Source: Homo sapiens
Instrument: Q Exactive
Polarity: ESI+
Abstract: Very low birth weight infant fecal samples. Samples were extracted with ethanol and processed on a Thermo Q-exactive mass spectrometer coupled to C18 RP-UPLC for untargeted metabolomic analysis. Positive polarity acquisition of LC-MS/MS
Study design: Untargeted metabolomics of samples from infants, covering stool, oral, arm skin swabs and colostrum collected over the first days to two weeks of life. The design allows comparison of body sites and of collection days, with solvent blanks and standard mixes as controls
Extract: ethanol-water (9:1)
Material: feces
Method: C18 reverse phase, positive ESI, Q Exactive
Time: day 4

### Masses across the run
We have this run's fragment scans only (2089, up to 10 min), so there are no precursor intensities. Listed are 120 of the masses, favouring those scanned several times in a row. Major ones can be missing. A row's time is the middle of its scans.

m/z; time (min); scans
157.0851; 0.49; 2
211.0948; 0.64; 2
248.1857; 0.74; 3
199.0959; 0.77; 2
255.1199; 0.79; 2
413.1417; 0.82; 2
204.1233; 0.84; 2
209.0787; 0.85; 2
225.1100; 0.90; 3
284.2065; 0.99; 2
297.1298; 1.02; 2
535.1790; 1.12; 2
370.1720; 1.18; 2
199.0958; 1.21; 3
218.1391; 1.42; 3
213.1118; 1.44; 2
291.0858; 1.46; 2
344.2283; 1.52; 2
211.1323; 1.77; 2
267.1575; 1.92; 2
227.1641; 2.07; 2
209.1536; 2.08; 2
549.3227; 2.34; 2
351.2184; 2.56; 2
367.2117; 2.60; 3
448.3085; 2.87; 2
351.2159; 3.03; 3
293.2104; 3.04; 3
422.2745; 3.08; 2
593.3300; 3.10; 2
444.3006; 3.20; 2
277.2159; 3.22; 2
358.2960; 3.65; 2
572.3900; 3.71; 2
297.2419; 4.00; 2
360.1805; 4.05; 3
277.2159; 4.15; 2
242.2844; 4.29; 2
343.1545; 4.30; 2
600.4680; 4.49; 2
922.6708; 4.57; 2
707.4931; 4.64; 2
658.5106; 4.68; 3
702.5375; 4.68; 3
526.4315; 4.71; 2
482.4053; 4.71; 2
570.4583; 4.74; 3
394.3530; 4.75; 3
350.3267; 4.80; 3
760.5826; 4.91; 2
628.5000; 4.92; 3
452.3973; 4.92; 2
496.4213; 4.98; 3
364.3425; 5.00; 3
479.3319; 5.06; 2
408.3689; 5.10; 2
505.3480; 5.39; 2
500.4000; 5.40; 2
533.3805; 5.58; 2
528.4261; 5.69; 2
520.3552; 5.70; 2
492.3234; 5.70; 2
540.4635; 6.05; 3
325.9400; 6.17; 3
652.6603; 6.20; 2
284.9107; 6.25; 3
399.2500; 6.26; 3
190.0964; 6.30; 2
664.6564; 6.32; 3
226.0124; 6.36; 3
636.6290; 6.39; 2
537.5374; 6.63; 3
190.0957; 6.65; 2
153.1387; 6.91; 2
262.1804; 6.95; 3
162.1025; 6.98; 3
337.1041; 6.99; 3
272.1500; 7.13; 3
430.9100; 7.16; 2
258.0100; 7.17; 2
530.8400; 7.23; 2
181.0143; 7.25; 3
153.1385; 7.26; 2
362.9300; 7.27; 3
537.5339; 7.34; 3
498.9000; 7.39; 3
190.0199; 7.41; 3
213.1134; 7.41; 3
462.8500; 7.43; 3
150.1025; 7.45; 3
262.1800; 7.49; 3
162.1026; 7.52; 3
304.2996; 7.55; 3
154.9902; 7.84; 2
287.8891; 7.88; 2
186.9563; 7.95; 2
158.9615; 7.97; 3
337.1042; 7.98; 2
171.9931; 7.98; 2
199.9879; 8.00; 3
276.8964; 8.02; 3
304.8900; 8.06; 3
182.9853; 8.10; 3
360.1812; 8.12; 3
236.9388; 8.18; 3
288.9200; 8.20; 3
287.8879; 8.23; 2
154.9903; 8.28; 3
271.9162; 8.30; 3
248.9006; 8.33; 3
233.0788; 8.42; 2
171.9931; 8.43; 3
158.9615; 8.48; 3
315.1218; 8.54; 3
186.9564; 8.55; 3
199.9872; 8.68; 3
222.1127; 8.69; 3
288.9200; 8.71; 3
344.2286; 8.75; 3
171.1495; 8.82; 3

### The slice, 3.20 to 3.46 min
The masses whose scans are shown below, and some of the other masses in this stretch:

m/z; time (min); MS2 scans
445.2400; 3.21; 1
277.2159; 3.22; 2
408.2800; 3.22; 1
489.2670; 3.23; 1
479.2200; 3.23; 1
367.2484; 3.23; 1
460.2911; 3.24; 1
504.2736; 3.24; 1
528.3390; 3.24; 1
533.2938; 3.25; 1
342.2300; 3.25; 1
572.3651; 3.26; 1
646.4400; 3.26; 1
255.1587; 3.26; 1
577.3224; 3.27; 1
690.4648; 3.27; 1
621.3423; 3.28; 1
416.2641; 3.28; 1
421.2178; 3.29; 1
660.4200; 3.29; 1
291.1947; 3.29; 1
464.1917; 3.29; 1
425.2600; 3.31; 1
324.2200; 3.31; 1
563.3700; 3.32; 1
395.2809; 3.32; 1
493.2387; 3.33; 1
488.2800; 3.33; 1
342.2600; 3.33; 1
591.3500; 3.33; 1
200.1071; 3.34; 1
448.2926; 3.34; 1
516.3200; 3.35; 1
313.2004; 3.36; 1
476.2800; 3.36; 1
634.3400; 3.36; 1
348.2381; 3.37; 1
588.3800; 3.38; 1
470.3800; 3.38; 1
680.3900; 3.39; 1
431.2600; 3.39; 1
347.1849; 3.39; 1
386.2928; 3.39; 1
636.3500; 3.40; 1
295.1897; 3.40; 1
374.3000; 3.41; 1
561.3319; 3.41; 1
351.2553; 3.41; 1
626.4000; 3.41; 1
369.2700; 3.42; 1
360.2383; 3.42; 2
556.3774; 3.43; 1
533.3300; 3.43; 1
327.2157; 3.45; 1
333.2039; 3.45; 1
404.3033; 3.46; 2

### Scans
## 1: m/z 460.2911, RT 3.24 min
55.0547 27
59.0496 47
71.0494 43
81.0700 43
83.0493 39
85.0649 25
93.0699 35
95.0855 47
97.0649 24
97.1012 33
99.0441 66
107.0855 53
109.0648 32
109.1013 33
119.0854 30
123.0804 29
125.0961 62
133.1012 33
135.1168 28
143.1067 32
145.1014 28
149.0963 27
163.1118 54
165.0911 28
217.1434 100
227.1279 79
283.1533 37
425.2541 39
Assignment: Likely formula C23H38O8 ([M+NH4]+, ion C23H42NO8+).
Fragment ions: 55.0547: C4H7+ | 59.0496: C3H7O+ | 71.0494: C4H7O+ | 81.0700: C6H9+ | 83.0493: C5H7O+ | 85.0649: C5H9O+ | 93.0699: C7H9+ | 95.0855: C7H11+ | 97.0649: C6H9O+ | 97.1012: C7H13+ | 99.0441: C5H7O2+ | 107.0855: C8H11+ | 109.0648: C7H9O+ | 109.1013: C8H13+ | 119.0854: C9H11+ | 123.0804: C8H11O+ | 125.0961: C8H13O+ | 133.1012: C10H13+ | 135.1168: C10H15+ | 143.1067: C8H15O2+ | 145.1014: C11H13+ | 149.0963: C10H13O+ | 163.1118: C11H15O+ | 165.0911: C10H13O2+ | 217.1434: C11H21O4+ | 227.1279: C12H19O4+ | 283.1533: C15H23O5+ (C8H19NO3 lost) | 425.2541: C23H37O7+ (H2O + NH3 lost)

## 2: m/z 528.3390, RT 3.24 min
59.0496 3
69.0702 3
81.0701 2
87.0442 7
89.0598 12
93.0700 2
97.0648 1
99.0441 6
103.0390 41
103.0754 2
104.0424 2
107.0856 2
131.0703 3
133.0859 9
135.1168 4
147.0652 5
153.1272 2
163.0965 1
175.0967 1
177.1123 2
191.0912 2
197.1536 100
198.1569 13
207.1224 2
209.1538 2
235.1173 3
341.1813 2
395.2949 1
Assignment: Likely formula C24H46O11 ([M+NH4]+, ion C24H50NO11+).
Fragment ions: 87.0442: C4H7O2+ | 89.0598: C4H9O2+ | 99.0441: C5H7O2+ | 103.0390: C4H7O3+ | 133.0859: C6H13O3+ | 135.1168: C10H15+ | 147.0652: C6H11O4+ | 197.1536: C12H21O2+

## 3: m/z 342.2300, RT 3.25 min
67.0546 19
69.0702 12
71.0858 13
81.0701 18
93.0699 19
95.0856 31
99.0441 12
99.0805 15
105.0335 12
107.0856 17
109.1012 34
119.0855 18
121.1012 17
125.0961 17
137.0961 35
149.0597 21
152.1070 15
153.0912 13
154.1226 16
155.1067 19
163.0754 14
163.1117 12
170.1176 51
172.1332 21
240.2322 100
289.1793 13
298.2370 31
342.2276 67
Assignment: Ion formula C18H32NO5+; adduct and structure open.
Fragment ions: 67.0546: C5H7+ | 69.0702: C5H9+ | 71.0858: C5H11+ | 81.0701: C6H9+ | 93.0699: C7H9+ | 95.0856: C7H11+ | 99.0441: C5H7O2+ | 99.0805: C6H11O+ | 105.0335: C7H5O+ | 107.0856: C8H11+ | 109.1012: C8H13+ | 119.0855: C9H11+ | 125.0961: C8H13O+ | 137.0961: C9H13O+ | 149.0597: C9H9O2+ | 152.1070: C9H14NO+ (C9H18O4 lost) | 153.0912: C9H13O2+ (C9H19NO3 lost) | 154.1226: C9H16NO+ (C9H16O4 lost) | 155.1067: C9H15O2+ (C9H17NO3 lost) | 163.0754: C10H11O2+ | 163.1117: C11H15O+ (C7H17NO4 lost) | 170.1176: C9H16NO2+ (C9H16O3 lost) | 172.1332: C9H18NO2+ (C9H14O3 lost) | 240.2322: C15H30NO+ (C3H2O4 lost) | 289.1793: C18H25O3+ (2 H2O + NH3 lost) | 298.2370: C17H32NO3+ (CO2 lost) | 342.2276: C18H32NO5+ (precursor)

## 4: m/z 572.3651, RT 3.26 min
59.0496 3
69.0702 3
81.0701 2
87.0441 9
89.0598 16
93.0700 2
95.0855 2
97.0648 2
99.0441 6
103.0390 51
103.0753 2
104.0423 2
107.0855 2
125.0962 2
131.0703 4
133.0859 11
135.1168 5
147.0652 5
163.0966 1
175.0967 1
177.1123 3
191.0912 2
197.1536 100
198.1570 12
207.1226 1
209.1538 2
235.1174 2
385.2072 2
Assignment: Likely formula C26H50O12 ([M+NH4]+, ion C26H54NO12+).
Fragment ions: 87.0441: C4H7O2+ | 89.0598: C4H9O2+ | 99.0441: C5H7O2+ | 103.0390: C4H7O3+ | 133.0859: C6H13O3+ | 135.1168: C10H15+ | 147.0652: C6H11O4+ | 197.1536: C12H21O2+

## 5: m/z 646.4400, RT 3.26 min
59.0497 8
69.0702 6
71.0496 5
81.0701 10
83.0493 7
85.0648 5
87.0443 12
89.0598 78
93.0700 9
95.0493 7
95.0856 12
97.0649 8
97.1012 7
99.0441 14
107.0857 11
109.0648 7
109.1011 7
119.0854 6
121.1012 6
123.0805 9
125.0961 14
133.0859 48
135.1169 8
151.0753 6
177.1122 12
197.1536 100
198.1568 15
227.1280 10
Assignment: Likely formula C30H60O13 ([M+NH4]+, ion C30H64NO13+). This scan alone may not settle the call.
Fragment ions: 59.0497: C3H7O+ | 69.0702: C5H9+ | 71.0496: C4H7O+ | 81.0701: C6H9+ | 83.0493: C5H7O+ | 85.0648: C5H9O+ | 87.0443: C4H7O2+ | 89.0598: C4H9O2+ | 93.0700: C7H9+ | 95.0493: C6H7O+ | 95.0856: C7H11+ | 97.0649: C6H9O+ | 97.1012: C7H13+ | 99.0441: C5H7O2+ | 107.0857: C8H11+ | 109.0648: C7H9O+ | 109.1011: C8H13+ | 119.0854: C9H11+ | 123.0805: C8H11O+ | 125.0961: C8H13O+ | 133.0859: C6H13O3+ | 135.1169: C10H15+ | 151.0753: C9H11O2+ | 177.1122: C8H17O4+ | 197.1536: C12H21O2+ | 227.1280: C12H19O4+
Ranked candidates for C30H60O13 [M+NH4]+: O=C(CCCCCCCCCO)OCCOCCOCCOCCOCCOCCOCCOCCOCCOCCO (in silico) 0.10 | none of these 0.90

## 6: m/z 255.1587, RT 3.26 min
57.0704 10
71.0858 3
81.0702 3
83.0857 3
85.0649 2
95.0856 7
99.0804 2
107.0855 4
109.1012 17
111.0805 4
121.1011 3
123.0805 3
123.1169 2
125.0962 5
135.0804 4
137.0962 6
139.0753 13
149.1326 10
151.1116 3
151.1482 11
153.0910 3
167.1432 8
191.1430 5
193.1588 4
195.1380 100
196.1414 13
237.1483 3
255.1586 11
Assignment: Ion formula C14H23O4+; adduct and structure open.
Fragment ions: 57.0704: C4H9+ (C10H14O4 lost) | 95.0856: C7H11+ (C7H12O4 lost) | 109.1012: C8H13+ (C6H10O4 lost) | 125.0962: C8H13O+ (C6H10O3 lost) | 135.0804: C9H11O+ (C5H12O3 lost) | 137.0962: C9H13O+ (C5H10O3 lost) | 139.0753: C8H11O2+ (C6H12O2 lost) | 149.1326: C11H17+ (C3H6O4 lost) | 151.1482: C11H19+ (C3H4O4 lost) | 167.1432: C11H19O+ (C3H4O3 lost) | 191.1430: C13H19O+ (CH2O2 + H2O lost) | 193.1588: C13H21O+ (CH2O3 lost) | 195.1380: C12H19O2+ (C2H4O2 lost) | 255.1586: C14H23O4+ (precursor)

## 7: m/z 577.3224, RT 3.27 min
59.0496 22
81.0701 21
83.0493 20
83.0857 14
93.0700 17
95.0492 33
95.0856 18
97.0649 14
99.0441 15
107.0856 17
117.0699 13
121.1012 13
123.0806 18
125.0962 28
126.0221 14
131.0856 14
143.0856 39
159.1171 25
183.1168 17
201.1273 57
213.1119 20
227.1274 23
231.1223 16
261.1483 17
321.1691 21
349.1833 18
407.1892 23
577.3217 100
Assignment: Elutes with scan 4, and the two masses fit one molecule, C26H50O12, as [M+NH4]+ there and [M+Na]+ here. That would make the ion C26H50NaO12+.
Fragment ions: 59.0496: C3H7O+ | 81.0701: C6H9+ | 83.0493: C5H7O+ | 83.0857: C6H11+ | 93.0700: C7H9+ | 95.0492: C6H7O+ | 95.0856: C7H11+ | 97.0649: C6H9O+ | 99.0441: C5H7O2+ | 107.0856: C8H11+ | 117.0699: C9H9+ | 123.0806: C8H11O+ | 125.0962: C8H13O+ | 131.0856: C10H11+ | 143.0856: C11H11+ | 159.1171: C12H15+ | 183.1168: C14H15+ | 201.1273: C14H17O+ | 213.1119: C11H17O4+ | 227.1274: C12H19O4+ | 231.1223: C11H19O5+ | 261.1483: C16H21O3+ | 349.1833: C14H30NaO8+ | 577.3217: C26H50NaO12+ (precursor)

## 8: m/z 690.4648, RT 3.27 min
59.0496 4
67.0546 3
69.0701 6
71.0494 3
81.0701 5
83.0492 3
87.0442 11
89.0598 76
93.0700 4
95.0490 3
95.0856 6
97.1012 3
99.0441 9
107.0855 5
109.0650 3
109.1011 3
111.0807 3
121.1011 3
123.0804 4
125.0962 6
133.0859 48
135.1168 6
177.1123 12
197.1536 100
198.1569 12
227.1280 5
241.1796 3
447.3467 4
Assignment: Likely formula C32H64O14 ([M+NH4]+, ion C32H68NO14+).
Fragment ions: 69.0701: C5H9+ | 81.0701: C6H9+ | 87.0442: C4H7O2+ | 89.0598: C4H9O2+ | 93.0700: C7H9+ | 95.0856: C7H11+ | 99.0441: C5H7O2+ | 107.0855: C8H11+ | 123.0804: C8H11O+ | 125.0962: C8H13O+ | 133.0859: C6H13O3+ | 135.1168: C10H15+ | 177.1123: C8H17O4+ | 197.1536: C12H21O2+ | 227.1280: C12H19O4+
Ranked candidates for C32H64O14 [M+NH4]+: O=C(CCCCCCCCCO)OCCOCCOCCOCCOCCOCCOCCOCCOCCOCCOCCO (in silico) 0.11 | none of these 0.89

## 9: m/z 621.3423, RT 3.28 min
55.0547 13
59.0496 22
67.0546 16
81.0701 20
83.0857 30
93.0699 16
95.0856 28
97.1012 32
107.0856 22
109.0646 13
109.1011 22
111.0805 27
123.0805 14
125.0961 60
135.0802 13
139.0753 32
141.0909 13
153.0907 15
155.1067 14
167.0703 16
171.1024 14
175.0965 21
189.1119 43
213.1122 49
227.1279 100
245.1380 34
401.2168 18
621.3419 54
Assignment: Likely formula C28H54O13 ([M+Na]+, ion C28H54NaO13+). Another ion of the same compound would help confirm this.
Fragment ions: 55.0547: C4H7+ | 59.0496: C3H7O+ | 67.0546: C5H7+ | 81.0701: C6H9+ | 83.0857: C6H11+ | 93.0699: C7H9+ | 95.0856: C7H11+ | 97.1012: C7H13+ | 107.0856: C8H11+ | 109.0646: C7H9O+ | 109.1011: C8H13+ | 111.0805: C7H11O+ | 123.0805: C8H11O+ | 125.0961: C8H13O+ | 135.0802: C9H11O+ | 139.0753: C8H11O2+ | 141.0909: C8H13O2+ | 153.0907: C9H13O2+ | 155.1067: C9H15O2+ | 167.0703: C9H11O3+ | 171.1024: C9H15O3+ | 175.0965: C8H15O4+ | 189.1119: C9H17O4+ | 213.1122: C11H17O4+ | 227.1279: C12H19O4+ | 245.1380: C12H21O5+ | 401.2168: C18H34NaO8+ | 621.3419: C28H54NaO13+ (precursor)

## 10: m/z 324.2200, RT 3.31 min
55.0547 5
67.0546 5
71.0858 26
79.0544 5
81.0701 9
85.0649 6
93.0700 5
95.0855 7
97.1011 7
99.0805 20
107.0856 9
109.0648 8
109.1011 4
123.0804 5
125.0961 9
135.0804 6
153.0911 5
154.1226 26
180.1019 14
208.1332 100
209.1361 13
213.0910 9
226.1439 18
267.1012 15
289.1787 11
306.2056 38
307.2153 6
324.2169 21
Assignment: Fragments with one fitting formula: 107.0856 C8H11+, 97.1011 C7H13+, 95.0855 C7H11+, 93.0700 C7H9+, 81.0701 C6H9+, 71.0858 C5H11+, 67.0546 C5H7+. No confident formula. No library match.

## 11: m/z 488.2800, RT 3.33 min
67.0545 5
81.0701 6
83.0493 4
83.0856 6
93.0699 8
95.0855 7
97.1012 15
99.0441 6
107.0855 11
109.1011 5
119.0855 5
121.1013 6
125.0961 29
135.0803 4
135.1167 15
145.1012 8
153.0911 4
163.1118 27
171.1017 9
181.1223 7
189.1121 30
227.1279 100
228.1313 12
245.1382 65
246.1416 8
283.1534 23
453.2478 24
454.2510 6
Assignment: Fragments with one fitting formula: 145.1012 C11H13+, 135.1167 C10H15+, 109.1011 C8H13+, 107.0855 C8H11+, 97.1012 C7H13+, 95.0855 C7H11+, 93.0699 C7H9+, 83.0856 C6H11+, 81.0701 C6H9+. No confident formula. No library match.

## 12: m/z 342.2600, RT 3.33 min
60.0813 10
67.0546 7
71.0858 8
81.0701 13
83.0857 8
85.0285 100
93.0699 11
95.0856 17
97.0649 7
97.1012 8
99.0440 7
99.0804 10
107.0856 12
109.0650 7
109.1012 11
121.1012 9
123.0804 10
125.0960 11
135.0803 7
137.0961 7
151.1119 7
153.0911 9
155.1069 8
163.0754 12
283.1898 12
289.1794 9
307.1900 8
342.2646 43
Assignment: Fragments with one fitting formula: 109.1012 C8H13+, 107.0856 C8H11+, 97.1012 C7H13+, 95.0856 C7H11+, 93.0699 C7H9+, 85.0285 C4H5O2+, 83.0857 C6H11+, 81.0701 C6H9+, 71.0858 C5H11+, 67.0546 C5H7+, 60.0813 C3H10N+. Possible markers: 85.0285 (the acylcarnitine marker). No confident formula. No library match.

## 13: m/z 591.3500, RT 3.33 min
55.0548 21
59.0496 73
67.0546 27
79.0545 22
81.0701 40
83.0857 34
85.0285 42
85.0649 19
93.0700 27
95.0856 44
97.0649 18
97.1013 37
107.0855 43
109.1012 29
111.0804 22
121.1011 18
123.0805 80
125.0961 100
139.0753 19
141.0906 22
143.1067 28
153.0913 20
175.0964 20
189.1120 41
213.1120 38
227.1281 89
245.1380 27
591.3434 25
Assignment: Ion formula probably C33H51O9+. This scan alone may not settle the call.
Fragment ions: 55.0548: C4H7+ | 59.0496: C3H7O+ | 67.0546: C5H7+ | 79.0545: C6H7+ | 81.0701: C6H9+ | 83.0857: C6H11+ | 85.0285: C4H5O2+ | 85.0649: C5H9O+ | 93.0700: C7H9+ | 95.0856: C7H11+ | 97.0649: C6H9O+ | 97.1013: C7H13+ | 107.0855: C8H11+ | 109.1012: C8H13+ | 111.0804: C7H11O+ | 123.0805: C8H11O+ | 125.0961: C8H13O+ | 139.0753: C8H11O2+ | 141.0906: C8H13O2+ | 143.1067: C8H15O2+ | 153.0913: C9H13O2+ | 175.0964: C8H15O4+ | 189.1120: C9H17O4+ | 213.1120: C11H17O4+ | 227.1281: C12H19O4+ | 245.1380: C12H21O5+

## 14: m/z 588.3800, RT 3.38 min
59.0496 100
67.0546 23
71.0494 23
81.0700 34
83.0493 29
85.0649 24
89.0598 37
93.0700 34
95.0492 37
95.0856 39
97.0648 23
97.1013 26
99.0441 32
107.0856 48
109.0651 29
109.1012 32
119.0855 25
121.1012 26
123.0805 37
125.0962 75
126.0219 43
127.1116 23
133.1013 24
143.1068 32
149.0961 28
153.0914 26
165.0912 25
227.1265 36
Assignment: Fragments with one fitting formula: 133.1013 C10H13+, 119.0855 C9H11+, 109.1012 C8H13+, 107.0856 C8H11+, 97.1013 C7H13+, 95.0856 C7H11+, 93.0700 C7H9+, 89.0598 C4H9O2+, 81.0700 C6H9+, 67.0546 C5H7+, 59.0496 C3H7O+. Possible markers: 89.0598 (polyethylene glycol unit). No confident formula. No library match.

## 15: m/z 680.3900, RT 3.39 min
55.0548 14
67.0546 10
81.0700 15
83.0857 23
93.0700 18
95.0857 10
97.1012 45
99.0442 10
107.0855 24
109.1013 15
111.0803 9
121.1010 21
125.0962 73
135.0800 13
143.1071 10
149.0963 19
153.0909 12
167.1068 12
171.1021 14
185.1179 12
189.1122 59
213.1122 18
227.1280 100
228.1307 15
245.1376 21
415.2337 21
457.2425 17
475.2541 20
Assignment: Ion formula probably C32H58NO14+. This scan alone may not settle the call.
Fragment ions: 55.0548: C4H7+ | 67.0546: C5H7+ | 81.0700: C6H9+ | 83.0857: C6H11+ | 93.0700: C7H9+ | 95.0857: C7H11+ | 97.1012: C7H13+ | 99.0442: C5H7O2+ | 107.0855: C8H11+ | 109.1013: C8H13+ | 111.0803: C7H11O+ | 125.0962: C8H13O+ | 135.0800: C9H11O+ | 143.1071: C8H15O2+ | 149.0963: C10H13O+ | 153.0909: C9H13O2+ | 167.1068: C10H15O2+ | 171.1021: C9H15O3+ | 185.1179: C10H17O3+ | 189.1122: C9H17O4+ | 213.1122: C11H17O4+ | 227.1280: C12H19O4+ | 245.1376: C12H21O5+ | 415.2337: C21H35O8+ | 457.2425: C23H37O9+ | 475.2541: C23H39O10+

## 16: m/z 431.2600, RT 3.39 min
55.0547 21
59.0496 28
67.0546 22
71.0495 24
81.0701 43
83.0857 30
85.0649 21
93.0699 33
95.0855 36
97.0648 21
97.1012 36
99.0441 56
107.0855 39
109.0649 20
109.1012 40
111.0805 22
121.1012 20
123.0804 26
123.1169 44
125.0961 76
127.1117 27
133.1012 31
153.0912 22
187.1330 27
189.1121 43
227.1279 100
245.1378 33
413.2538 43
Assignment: Fragments with one fitting formula: 133.1012 C10H13+, 123.1169 C9H15+, 109.1012 C8H13+, 107.0855 C8H11+, 97.1012 C7H13+, 95.0855 C7H11+, 93.0699 C7H9+, 83.0857 C6H11+, 81.0701 C6H9+, 67.0546 C5H7+, 59.0496 C3H7O+, 55.0547 C4H7+. No confident formula. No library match.

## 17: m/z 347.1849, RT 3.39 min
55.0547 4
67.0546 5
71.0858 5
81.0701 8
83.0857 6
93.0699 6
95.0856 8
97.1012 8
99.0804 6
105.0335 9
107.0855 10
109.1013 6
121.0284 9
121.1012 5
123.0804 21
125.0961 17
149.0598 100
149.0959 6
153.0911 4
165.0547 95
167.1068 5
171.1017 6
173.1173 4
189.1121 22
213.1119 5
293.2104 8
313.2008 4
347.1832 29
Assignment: Formula candidates: C20H27O5+, score 0.60. If C20H27O5+: fragment formulas: 213.1119 C11H17O4+, 189.1121 C9H17O4+, 173.1173 C9H17O3+, 171.1017 C9H15O3+, 167.1068 C10H15O2+, 165.0547 C9H9O3+, 153.0911 C9H13O2+, 149.0959 C10H13O+, 149.0598 C9H9O2+, 125.0961 C8H13O+, 123.0804 C8H11O+, 121.0284 C7H5O2+, 109.1013 C8H13+, 107.0855 C8H11+, 105.0335 C7H5O+, 99.0804 C6H11O+, 97.1012 C7H13+, 95.0856 C7H11+, 93.0699 C7H9+, 83.0857 C6H11+, 81.0701 C6H9+, 71.0858 C5H11+, 67.0546 C5H7+, 55.0547 C4H7+. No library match.

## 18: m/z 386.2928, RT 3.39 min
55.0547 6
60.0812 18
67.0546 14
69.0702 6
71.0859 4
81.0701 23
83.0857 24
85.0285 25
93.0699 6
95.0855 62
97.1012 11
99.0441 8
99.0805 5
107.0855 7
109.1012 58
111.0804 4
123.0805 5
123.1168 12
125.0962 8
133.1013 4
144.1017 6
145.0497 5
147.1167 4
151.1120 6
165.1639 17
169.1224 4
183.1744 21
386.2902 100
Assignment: Likely formula C21H39NO5 ([M+H]+, ion C21H40NO5+). This scan alone may not settle the call.
Fragment ions: 55.0547: C4H7+ | 60.0812: C3H10N+ | 67.0546: C5H7+ | 69.0702: C5H9+ | 71.0859: C5H11+ | 81.0701: C6H9+ | 83.0857: C6H11+ | 85.0285: C4H5O2+ | 93.0699: C7H9+ | 95.0855: C7H11+ | 97.1012: C7H13+ | 99.0441: C5H7O2+ | 99.0805: C6H11O+ | 107.0855: C8H11+ | 109.1012: C8H13+ | 111.0804: C7H11O+ | 123.0805: C8H11O+ | 123.1168: C9H15+ | 125.0962: C8H13O+ | 133.1013: C10H13+ | 144.1017: C7H14NO2+ | 145.0497: C6H9O4+ | 147.1167: C11H15+ | 151.1120: C10H15O+ | 165.1639: C12H21+ | 169.1224: C10H17O2+ | 183.1744: C12H23O+ | 386.2902: C21H40NO5+ (precursor)

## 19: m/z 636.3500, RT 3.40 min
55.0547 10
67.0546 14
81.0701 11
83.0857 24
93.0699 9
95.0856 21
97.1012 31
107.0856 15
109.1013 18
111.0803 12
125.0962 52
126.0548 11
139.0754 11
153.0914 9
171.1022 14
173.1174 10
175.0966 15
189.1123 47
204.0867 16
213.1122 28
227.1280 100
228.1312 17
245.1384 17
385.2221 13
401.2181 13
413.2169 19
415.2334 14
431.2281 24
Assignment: Fragments with one fitting formula: 171.1022 C9H15O3+, 109.1013 C8H13+, 107.0856 C8H11+, 97.1012 C7H13+, 95.0856 C7H11+, 93.0699 C7H9+, 83.0857 C6H11+, 81.0701 C6H9+, 67.0546 C5H7+, 55.0547 C4H7+. No confident formula. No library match.

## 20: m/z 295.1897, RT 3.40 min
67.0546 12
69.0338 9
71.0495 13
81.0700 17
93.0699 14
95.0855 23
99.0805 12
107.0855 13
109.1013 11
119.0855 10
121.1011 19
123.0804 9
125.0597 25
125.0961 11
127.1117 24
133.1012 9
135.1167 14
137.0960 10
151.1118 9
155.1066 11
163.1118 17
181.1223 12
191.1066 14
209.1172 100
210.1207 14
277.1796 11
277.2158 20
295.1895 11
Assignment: Likely formula C17H26O4 ([M+H]+, ion C17H27O4+).
Fragment ions: 67.0546: C5H7+ | 69.0338: C4H5O+ | 71.0495: C4H7O+ | 81.0700: C6H9+ | 93.0699: C7H9+ | 95.0855: C7H11+ | 99.0805: C6H11O+ (C11H16O3 lost) | 107.0855: C8H11+ (C9H16O4 lost) | 109.1013: C8H13+ (C9H14O4 lost) | 119.0855: C9H11+ (C8H16O4 lost) | 123.0804: C8H11O+ (C9H16O3 lost) | 125.0597: C7H9O2+ (C10H18O2 lost) | 125.0961: C8H13O+ (C9H14O3 lost) | 127.1117: C8H15O+ (C9H12O3 lost) | 133.1012: C10H13+ (C7H14O4 lost) | 135.1167: C10H15+ (C7H12O4 lost) | 137.0960: C9H13O+ (C8H14O3 lost) | 151.1118: C10H15O+ (C7H12O3 lost) | 155.1066: C9H15O2+ (C8H12O2 lost) | 163.1118: C11H15O+ (C6H12O3 lost) | 181.1223: C11H17O2+ (C6H10O2 lost) | 191.1066: C12H15O2+ (C5H12O2 lost) | 209.1172: C12H17O3+ (C5H10O lost) | 277.1796: C17H25O3+ (H2O lost) | 295.1895: C17H27O4+ (precursor)

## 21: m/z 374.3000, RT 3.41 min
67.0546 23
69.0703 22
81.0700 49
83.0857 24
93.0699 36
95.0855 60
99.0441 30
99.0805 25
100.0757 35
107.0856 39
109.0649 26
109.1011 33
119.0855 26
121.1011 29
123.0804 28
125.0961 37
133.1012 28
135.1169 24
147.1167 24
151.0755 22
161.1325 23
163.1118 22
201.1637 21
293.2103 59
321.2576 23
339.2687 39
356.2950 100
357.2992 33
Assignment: Fragments with one fitting formula: 161.1325 C12H17+, 147.1167 C11H15+, 135.1169 C10H15+, 133.1012 C10H13+, 119.0855 C9H11+, 109.1011 C8H13+, 107.0856 C8H11+, 95.0855 C7H11+, 93.0699 C7H9+, 83.0857 C6H11+, 81.0700 C6H9+, 69.0703 C5H9+, 67.0546 C5H7+. No confident formula. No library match.

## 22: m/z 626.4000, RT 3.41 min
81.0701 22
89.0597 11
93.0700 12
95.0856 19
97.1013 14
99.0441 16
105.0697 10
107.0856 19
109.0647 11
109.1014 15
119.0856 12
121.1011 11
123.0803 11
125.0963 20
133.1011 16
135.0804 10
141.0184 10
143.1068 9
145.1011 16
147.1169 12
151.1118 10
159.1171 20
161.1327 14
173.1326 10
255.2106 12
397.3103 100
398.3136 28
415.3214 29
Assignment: Fragments with one fitting formula: 173.1326 C13H17+, 161.1327 C12H17+, 159.1171 C12H15+, 147.1169 C11H15+, 145.1011 C11H13+, 133.1011 C10H13+, 119.0856 C9H11+, 109.1014 C8H13+, 107.0856 C8H11+, 105.0697 C8H9+, 97.1013 C7H13+, 95.0856 C7H11+, 93.0700 C7H9+, 89.0597 C4H9O2+, 81.0701 C6H9+. Formula candidates: C44H52NO2+, score 0.25. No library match.

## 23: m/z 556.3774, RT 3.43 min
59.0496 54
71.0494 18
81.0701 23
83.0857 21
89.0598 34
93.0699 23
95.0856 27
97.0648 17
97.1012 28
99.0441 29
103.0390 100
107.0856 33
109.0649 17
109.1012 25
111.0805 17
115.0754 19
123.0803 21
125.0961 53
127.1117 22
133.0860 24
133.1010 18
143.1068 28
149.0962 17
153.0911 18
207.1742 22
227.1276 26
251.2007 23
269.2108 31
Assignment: Fragments with one fitting formula: 133.1010 C10H13+, 109.1012 C8H13+, 107.0856 C8H11+, 103.0390 C4H7O3+, 97.1012 C7H13+, 95.0856 C7H11+, 93.0699 C7H9+, 89.0598 C4H9O2+, 83.0857 C6H11+, 81.0701 C6H9+, 59.0496 C3H7O+. Possible markers: 89.0598 (polyethylene glycol unit). Formula candidates: C30H55NO6P+, score 0.37. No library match.

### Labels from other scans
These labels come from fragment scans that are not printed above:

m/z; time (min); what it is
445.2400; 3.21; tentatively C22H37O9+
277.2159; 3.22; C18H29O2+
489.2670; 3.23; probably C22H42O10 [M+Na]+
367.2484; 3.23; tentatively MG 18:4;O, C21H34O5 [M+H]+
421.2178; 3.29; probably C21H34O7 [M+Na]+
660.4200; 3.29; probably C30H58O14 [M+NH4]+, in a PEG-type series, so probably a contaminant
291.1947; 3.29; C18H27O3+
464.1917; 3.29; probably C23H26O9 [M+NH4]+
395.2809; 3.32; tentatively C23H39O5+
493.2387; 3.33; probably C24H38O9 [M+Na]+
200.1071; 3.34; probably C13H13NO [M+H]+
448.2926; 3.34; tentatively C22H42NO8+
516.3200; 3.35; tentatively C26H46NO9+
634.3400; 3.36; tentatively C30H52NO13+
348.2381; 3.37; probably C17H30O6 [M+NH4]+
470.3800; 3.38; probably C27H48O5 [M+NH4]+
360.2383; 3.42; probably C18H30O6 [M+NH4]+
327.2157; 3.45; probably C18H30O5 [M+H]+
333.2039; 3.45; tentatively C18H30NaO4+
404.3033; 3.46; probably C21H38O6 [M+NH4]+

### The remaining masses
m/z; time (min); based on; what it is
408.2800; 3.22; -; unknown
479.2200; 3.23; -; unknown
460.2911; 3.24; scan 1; probably C23H38O8 [M+NH4]+
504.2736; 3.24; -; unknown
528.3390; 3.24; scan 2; probably C24H46O11 [M+NH4]+, in a PEG-type series, so probably a contaminant
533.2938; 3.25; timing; probably [M+Na]+ of the molecule that gives 528.3390 (C24H46O11), in a PEG-type series, so probably a contaminant
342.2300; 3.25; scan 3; C18H32NO5+
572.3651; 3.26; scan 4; probably C26H50O12 [M+NH4]+, in a PEG-type series, so probably a contaminant
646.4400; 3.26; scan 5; probably C30H60O13 [M+NH4]+
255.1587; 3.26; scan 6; C14H23O4+
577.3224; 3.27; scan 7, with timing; probably [M+Na]+ of the molecule that gives 572.3651 (C26H50O12), in a PEG-type series, so probably a contaminant
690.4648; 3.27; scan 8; probably C32H64O14 [M+NH4]+
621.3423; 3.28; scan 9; probably C28H54O13 [M+Na]+
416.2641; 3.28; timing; probably [M+NH4]+ of the molecule that gives 421.2178 (C21H34O7)
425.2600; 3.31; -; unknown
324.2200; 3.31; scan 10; unknown
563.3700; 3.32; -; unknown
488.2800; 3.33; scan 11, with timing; probably [M+NH4]+ of the molecule that gives 493.2387 (C24H38O9)
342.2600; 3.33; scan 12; unknown
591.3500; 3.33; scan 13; tentatively C33H51O9+
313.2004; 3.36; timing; probably [M+H-H2O]+ of the molecule that gives 348.2381 (C17H30O6)
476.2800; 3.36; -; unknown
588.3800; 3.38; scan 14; unknown
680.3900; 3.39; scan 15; tentatively C32H58NO14+
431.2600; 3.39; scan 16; unknown
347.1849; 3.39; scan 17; unknown
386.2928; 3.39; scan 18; probably C21H39NO5 [M+H]+
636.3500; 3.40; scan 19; unknown
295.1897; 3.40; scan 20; probably C17H26O4 [M+H]+
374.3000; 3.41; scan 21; unknown
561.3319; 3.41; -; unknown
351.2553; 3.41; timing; probably [M+H-2H2O]+ of the molecule that gives 404.3033 (C21H38O6)
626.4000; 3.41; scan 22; unknown
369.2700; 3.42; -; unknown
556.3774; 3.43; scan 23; unknown
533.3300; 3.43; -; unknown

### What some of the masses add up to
- At 3.24 min, 2 masses probably come from one molecule, C24H46O11, in a PEG-type series, so probably a contaminant: 528.3390 [M+NH4]+ and 533.2938 [M+Na]+.
- At 3.26 min, 2 masses probably come from one molecule, C26H50O12, in a PEG-type series, so probably a contaminant: 572.3651 [M+NH4]+ and 577.3224 [M+Na]+.
- At 3.29 min, 2 masses probably come from one molecule, C21H34O7: 421.2178 [M+Na]+ and 416.2641 [M+NH4]+.
- At 3.33 min, 2 masses probably come from one molecule, C24H38O9: 493.2387 [M+Na]+ and 488.2800 [M+NH4]+.
- At 3.37 min, 2 masses probably come from one molecule, C17H30O6: 348.2381 [M+NH4]+ and 313.2004 [M+H-H2O]+.
- At 3.46 min, 2 masses probably come from one molecule, C21H38O6: 404.3033 [M+NH4]+ and 351.2553 [M+H-2H2O]+.